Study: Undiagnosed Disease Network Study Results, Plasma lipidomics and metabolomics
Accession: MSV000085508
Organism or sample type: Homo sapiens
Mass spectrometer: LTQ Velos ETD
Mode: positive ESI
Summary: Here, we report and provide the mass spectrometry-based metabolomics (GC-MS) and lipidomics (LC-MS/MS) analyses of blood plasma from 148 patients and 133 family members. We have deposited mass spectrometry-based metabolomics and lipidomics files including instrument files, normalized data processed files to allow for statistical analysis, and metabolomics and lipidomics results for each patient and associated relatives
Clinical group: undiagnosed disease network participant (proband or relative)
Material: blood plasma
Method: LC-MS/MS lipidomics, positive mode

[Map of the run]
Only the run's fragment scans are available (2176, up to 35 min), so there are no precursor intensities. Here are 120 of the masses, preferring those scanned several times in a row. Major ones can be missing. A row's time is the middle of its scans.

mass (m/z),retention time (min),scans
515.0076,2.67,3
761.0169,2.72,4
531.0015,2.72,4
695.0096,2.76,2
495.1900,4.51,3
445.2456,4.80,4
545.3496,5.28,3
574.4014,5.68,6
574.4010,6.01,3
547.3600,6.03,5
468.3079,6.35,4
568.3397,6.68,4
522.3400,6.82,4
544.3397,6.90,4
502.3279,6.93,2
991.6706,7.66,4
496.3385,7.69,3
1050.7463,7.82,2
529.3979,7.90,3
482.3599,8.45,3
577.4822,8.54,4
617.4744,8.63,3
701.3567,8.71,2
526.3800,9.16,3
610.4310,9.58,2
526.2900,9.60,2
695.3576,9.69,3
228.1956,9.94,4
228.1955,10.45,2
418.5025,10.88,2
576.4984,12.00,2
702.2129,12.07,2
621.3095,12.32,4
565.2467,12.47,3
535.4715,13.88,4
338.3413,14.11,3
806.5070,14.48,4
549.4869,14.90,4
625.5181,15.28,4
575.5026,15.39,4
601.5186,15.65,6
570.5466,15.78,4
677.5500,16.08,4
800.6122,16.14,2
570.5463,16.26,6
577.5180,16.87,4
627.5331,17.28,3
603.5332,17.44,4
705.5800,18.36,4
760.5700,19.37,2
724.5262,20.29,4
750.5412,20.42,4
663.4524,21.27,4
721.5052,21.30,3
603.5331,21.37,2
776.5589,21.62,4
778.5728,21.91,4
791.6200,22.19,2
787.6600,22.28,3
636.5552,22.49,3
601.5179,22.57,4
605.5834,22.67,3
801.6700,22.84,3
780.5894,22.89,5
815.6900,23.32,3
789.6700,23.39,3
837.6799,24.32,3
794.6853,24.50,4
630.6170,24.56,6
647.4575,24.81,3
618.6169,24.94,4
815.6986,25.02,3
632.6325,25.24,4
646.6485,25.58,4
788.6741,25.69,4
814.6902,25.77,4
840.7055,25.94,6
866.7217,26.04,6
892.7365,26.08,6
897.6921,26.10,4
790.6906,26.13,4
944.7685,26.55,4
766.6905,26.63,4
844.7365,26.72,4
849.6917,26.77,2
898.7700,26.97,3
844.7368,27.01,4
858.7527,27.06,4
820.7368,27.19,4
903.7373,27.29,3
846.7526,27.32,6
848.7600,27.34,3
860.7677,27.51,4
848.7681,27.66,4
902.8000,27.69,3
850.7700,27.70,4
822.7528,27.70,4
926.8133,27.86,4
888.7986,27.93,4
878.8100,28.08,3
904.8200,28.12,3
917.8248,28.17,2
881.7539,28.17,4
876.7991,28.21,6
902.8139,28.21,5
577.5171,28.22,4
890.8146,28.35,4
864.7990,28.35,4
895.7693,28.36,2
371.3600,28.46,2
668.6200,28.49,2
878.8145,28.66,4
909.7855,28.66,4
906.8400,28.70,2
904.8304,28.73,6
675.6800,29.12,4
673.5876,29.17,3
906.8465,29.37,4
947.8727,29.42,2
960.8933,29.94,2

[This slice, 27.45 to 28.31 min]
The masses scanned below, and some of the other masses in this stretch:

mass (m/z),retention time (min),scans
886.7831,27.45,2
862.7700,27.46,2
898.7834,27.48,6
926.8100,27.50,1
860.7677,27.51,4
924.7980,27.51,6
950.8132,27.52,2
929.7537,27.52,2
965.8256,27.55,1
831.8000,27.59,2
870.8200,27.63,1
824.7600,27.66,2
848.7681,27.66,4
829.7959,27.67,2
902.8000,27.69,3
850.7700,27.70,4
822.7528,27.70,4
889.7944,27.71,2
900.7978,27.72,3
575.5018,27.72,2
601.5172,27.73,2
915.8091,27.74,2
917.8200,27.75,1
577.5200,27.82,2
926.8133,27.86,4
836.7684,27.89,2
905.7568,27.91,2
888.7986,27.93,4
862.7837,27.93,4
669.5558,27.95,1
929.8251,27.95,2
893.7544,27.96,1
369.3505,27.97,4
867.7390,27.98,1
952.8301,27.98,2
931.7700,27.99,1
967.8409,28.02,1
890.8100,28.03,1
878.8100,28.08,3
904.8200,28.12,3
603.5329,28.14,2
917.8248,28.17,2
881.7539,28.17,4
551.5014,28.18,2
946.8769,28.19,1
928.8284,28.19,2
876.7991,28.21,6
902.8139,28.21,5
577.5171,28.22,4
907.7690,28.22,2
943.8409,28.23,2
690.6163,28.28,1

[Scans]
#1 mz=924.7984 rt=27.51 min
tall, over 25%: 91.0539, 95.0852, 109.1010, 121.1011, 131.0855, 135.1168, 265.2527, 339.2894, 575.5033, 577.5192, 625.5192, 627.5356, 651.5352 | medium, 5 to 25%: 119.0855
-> triacylglycerol; TG 56:6; C59H102O6; [M+NH4]+.

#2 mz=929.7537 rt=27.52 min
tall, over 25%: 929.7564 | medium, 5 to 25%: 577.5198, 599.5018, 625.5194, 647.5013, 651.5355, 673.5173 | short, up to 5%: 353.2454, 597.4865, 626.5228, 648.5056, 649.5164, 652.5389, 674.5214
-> Comes out with scan 1, and together they fit one molecule, C59H102O6, as [M+NH4]+ there and [M+Na]+ here. So this ion is probably C59H102NaO6+.

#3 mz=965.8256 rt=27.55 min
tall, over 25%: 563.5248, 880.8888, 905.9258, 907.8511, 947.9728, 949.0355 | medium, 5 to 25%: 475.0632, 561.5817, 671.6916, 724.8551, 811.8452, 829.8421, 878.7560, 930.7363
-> Best ion formula, uncertain: C61H109N2O6+. This ion alone may not settle the call. Much of the strong signal is not assigned to this ion.

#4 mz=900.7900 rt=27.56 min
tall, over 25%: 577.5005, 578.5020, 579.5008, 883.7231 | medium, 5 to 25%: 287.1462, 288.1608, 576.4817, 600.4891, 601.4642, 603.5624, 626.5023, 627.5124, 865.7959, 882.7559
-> Ion formula C57H104NO6+; adduct and structure open. The selected precursor is its M+2 isotope peak.

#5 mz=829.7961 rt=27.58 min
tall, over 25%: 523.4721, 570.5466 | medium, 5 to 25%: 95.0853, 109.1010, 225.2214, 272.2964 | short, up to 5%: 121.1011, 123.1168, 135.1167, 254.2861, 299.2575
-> By mass alone: 109.1010 C8H13+, 95.0853 C7H11+. No formula scored well. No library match.

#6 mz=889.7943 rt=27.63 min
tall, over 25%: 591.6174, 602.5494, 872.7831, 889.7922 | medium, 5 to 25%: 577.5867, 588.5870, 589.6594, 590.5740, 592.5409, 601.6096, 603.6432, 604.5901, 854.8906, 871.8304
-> Best ion formula, uncertain: C55H105N2O6+. This ion alone may not settle the call.

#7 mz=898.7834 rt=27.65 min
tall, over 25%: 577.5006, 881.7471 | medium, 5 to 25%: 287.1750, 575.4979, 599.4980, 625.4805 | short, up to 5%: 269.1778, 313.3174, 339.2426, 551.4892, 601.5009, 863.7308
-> Ion formula C57H104NO6+; adduct and structure open. A better scan would help confirm this. Much of the strong signal is not assigned to this ion.

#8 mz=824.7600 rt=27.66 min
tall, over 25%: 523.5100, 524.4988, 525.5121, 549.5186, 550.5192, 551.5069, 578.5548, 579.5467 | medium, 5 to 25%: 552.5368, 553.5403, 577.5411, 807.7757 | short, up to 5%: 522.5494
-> Best ion formula, uncertain: C51H100NO6+. The selected precursor is its M+2 isotope peak.

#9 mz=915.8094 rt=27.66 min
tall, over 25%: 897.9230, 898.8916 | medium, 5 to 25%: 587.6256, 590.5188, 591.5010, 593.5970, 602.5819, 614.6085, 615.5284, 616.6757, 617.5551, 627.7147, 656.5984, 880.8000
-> Best ion formula, uncertain: C57H107N2O6+. This ion alone may not settle the call. Much of the strong signal is not assigned to this ion.

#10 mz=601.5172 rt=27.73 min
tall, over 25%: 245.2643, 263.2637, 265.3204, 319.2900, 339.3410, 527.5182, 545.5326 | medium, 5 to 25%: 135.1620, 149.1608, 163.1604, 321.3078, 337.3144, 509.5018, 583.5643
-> Precursor loses C2H2O3 to 527.5182. Best ion formula, uncertain: C39H69O4+. A better scan would help confirm this. Much of the strong signal is not assigned to this ion.

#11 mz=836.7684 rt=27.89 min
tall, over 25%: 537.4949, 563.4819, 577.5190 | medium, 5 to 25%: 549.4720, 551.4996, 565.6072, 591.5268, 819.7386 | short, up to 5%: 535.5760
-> Best ion formula, uncertain: C52H102NO6+.

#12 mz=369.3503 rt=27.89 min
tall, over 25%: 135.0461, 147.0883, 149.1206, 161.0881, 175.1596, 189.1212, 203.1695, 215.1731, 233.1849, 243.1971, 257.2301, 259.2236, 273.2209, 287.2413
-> Ion formula C27H45+; adduct and structure open. A better scan would help confirm this. Much of the strong signal is not assigned to this ion.

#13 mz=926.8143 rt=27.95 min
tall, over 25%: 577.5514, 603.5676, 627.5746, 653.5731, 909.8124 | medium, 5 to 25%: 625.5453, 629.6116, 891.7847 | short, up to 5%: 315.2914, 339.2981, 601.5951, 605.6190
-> Best ion formula, uncertain: C59H108NO6+. (p = 0.88)

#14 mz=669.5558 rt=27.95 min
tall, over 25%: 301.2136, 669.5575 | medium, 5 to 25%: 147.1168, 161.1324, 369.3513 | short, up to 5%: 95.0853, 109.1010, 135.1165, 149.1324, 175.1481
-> A weak lead: CE 18:3, C45H74O2, [M+Na]+. (p = 0.55)

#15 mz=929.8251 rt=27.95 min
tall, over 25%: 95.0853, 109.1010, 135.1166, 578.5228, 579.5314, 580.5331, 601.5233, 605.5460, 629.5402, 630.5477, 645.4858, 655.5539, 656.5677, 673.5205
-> Best ion formula, uncertain: C58H109N2O6+. This ion alone may not settle the call. (p = 0.59)

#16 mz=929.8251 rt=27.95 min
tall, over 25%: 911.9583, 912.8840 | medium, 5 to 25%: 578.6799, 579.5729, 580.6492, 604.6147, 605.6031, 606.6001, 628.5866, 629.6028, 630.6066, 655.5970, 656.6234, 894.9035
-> Best ion formula, uncertain: C58H109N2O6+. This ion alone may not settle the call.

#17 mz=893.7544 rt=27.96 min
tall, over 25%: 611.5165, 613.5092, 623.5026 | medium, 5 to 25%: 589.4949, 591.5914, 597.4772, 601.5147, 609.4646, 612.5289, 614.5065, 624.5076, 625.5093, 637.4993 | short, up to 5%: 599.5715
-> Best ion formula, uncertain: C56H102NaO6+. A better scan would help confirm this.

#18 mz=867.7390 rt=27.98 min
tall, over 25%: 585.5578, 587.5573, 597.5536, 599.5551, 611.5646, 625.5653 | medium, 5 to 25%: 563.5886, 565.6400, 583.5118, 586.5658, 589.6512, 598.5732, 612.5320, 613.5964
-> Best ion formula, uncertain: C54H100NaO6+. A better scan would help confirm this.

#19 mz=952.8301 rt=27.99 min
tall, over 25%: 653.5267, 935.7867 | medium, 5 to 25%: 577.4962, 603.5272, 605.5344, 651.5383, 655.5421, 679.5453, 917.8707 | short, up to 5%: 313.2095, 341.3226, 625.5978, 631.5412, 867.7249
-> Ion formula C61H110NO6+; adduct and structure open. A better scan would help confirm this.

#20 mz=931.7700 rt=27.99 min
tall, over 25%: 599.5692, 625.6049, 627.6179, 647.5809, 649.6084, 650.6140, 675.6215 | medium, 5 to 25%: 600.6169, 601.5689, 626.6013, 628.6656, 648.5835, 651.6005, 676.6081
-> Ion formula C59H104NaO6+; adduct and structure open. A better scan would help confirm this.

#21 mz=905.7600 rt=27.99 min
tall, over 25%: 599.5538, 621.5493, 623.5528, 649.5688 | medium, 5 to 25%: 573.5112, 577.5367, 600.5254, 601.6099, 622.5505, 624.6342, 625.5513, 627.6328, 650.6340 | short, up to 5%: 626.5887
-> Best ion formula, uncertain: C59H101O6+. A better scan would help confirm this.

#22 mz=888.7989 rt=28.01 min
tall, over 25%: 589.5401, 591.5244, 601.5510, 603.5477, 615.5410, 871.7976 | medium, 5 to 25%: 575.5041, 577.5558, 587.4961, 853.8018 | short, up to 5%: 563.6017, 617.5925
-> Ion formula C56H106NO6+; adduct and structure open.

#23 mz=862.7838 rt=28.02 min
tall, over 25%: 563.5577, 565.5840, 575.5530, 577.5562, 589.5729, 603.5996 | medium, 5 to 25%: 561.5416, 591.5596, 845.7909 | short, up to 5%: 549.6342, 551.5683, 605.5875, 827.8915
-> Ion formula C54H104NO6+; adduct and structure open. A better scan would help confirm this.

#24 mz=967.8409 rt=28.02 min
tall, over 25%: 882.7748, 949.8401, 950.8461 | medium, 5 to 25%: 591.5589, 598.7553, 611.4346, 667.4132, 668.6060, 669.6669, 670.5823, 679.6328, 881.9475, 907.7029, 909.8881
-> Best ion formula, uncertain: C61H111N2O6+. This ion alone may not settle the call.

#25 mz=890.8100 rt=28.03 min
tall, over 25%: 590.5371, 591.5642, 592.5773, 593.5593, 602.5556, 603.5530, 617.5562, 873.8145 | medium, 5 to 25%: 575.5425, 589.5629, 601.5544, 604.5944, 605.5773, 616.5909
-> Best ion formula, uncertain: C56H106NO6+. The selected precursor is its M+2 isotope peak.

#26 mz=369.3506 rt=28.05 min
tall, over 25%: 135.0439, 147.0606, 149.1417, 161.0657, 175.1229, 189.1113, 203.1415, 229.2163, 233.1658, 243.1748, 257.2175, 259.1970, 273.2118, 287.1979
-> Ion formula C27H45+; adduct and structure open. A better scan would help confirm this. Much of the strong signal is not assigned to this ion.

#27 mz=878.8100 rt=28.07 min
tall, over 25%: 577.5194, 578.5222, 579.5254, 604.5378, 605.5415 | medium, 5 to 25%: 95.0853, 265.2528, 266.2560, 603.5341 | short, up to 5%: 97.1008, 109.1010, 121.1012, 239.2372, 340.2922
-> Best ion formula, uncertain: C55H106NO6+. The selected precursor is its M+2 isotope peak.

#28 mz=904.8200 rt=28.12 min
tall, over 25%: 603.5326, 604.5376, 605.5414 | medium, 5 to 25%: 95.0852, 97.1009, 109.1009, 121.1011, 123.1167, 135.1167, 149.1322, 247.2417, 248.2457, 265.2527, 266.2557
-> Best ion formula, uncertain: C57H108NO6+. The selected precursor is its M+2 isotope peak.

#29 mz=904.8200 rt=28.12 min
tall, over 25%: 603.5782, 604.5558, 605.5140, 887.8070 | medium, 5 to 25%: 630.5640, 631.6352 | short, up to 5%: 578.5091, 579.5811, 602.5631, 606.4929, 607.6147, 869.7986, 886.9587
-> Best ion formula, uncertain: C57H108NO6+. The selected precursor is its M+2 isotope peak.

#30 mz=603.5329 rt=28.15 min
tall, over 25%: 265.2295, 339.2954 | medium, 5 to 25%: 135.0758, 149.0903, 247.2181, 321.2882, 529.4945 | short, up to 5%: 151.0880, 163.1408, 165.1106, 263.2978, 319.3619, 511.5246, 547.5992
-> Best ion formula, uncertain: C39H71O4+. Much of the strong signal is not assigned to this ion.

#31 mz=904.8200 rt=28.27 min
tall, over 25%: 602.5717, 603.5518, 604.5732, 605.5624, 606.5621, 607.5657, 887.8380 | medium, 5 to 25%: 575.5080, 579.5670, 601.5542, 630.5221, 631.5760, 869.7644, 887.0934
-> Ion formula C57H108NO6+; adduct and structure open. The selected precursor is its M+2 isotope peak.

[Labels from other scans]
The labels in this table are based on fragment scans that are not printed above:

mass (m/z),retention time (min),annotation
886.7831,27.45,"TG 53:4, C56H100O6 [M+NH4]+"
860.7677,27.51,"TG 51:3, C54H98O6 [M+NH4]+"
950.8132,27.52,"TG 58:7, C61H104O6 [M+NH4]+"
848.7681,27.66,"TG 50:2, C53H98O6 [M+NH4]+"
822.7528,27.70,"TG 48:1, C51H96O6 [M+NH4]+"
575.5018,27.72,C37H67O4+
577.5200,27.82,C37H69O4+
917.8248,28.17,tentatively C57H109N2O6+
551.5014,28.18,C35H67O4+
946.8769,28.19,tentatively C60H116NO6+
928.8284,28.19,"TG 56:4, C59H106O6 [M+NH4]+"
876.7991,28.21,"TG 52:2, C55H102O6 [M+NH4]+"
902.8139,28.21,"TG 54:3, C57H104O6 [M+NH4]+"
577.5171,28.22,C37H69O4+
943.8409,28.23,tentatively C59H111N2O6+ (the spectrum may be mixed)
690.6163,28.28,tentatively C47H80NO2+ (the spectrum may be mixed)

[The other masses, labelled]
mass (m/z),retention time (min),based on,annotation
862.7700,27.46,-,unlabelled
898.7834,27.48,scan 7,probably C57H104NO6+ (the spectrum may be mixed)
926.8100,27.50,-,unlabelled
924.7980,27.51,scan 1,"TG 56:6, C59H102O6 [M+NH4]+"
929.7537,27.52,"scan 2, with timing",probably [M+Na]+ of the molecule that gives 924.7980 (TG 56:6)
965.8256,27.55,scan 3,tentatively C61H109N2O6+ (the spectrum may be mixed)
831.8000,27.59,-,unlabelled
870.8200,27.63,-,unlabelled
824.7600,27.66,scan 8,perhaps an isotope peak of C51H100NO6+
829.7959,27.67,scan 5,unlabelled
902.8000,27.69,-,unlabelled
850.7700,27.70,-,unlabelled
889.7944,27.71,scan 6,tentatively C55H105N2O6+
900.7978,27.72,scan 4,perhaps an isotope peak of C57H104NO6+
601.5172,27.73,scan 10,tentatively C39H69O4+ (the spectrum may be mixed)
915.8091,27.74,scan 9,tentatively C57H107N2O6+ (the spectrum may be mixed)
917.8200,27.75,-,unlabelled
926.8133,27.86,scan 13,tentatively C59H108NO6+
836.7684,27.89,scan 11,tentatively C52H102NO6+
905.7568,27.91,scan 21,tentatively C59H101O6+
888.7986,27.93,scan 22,probably C56H106NO6+
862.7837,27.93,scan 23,probably C54H104NO6+
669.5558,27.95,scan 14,"tentatively CE 18:3, C45H74O2 [M+Na]+"
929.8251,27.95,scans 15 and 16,tentatively C58H109N2O6+
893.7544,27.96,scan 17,tentatively C56H102NaO6+
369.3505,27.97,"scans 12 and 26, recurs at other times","probably C27H45+ (the spectrum may be mixed) (perhaps background, or a peak's tail)"
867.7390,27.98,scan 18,tentatively C54H100NaO6+
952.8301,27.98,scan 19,probably C61H110NO6+
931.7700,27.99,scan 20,probably C59H104NaO6+
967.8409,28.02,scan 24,tentatively C61H111N2O6+
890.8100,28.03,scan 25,perhaps an isotope peak of C56H106NO6+
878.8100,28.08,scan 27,perhaps an isotope peak of C55H106NO6+
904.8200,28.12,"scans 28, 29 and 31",perhaps an isotope peak of C57H108NO6+
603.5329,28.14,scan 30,tentatively C39H71O4+ (the spectrum may be mixed)
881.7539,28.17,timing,probably [M+Na]+ of the molecule that gives 876.7991 (TG 52:2)
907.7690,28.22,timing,probably [M+Na]+ of the molecule that gives 902.8139 (TG 54:3)

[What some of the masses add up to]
- At 27.51 min, 2 masses probably come from one molecule, TG 56:6 (C59H102O6): 924.7980 [M+NH4]+ and 929.7537 [M+Na]+.
- At 28.21 min, 2 masses probably come from one molecule, TG 52:2 (C55H102O6): 876.7991 [M+NH4]+ and 881.7539 [M+Na]+.
- At 28.21 min, 2 masses probably come from one molecule, TG 54:3 (C57H104O6): 902.8139 [M+NH4]+ and 907.7690 [M+Na]+.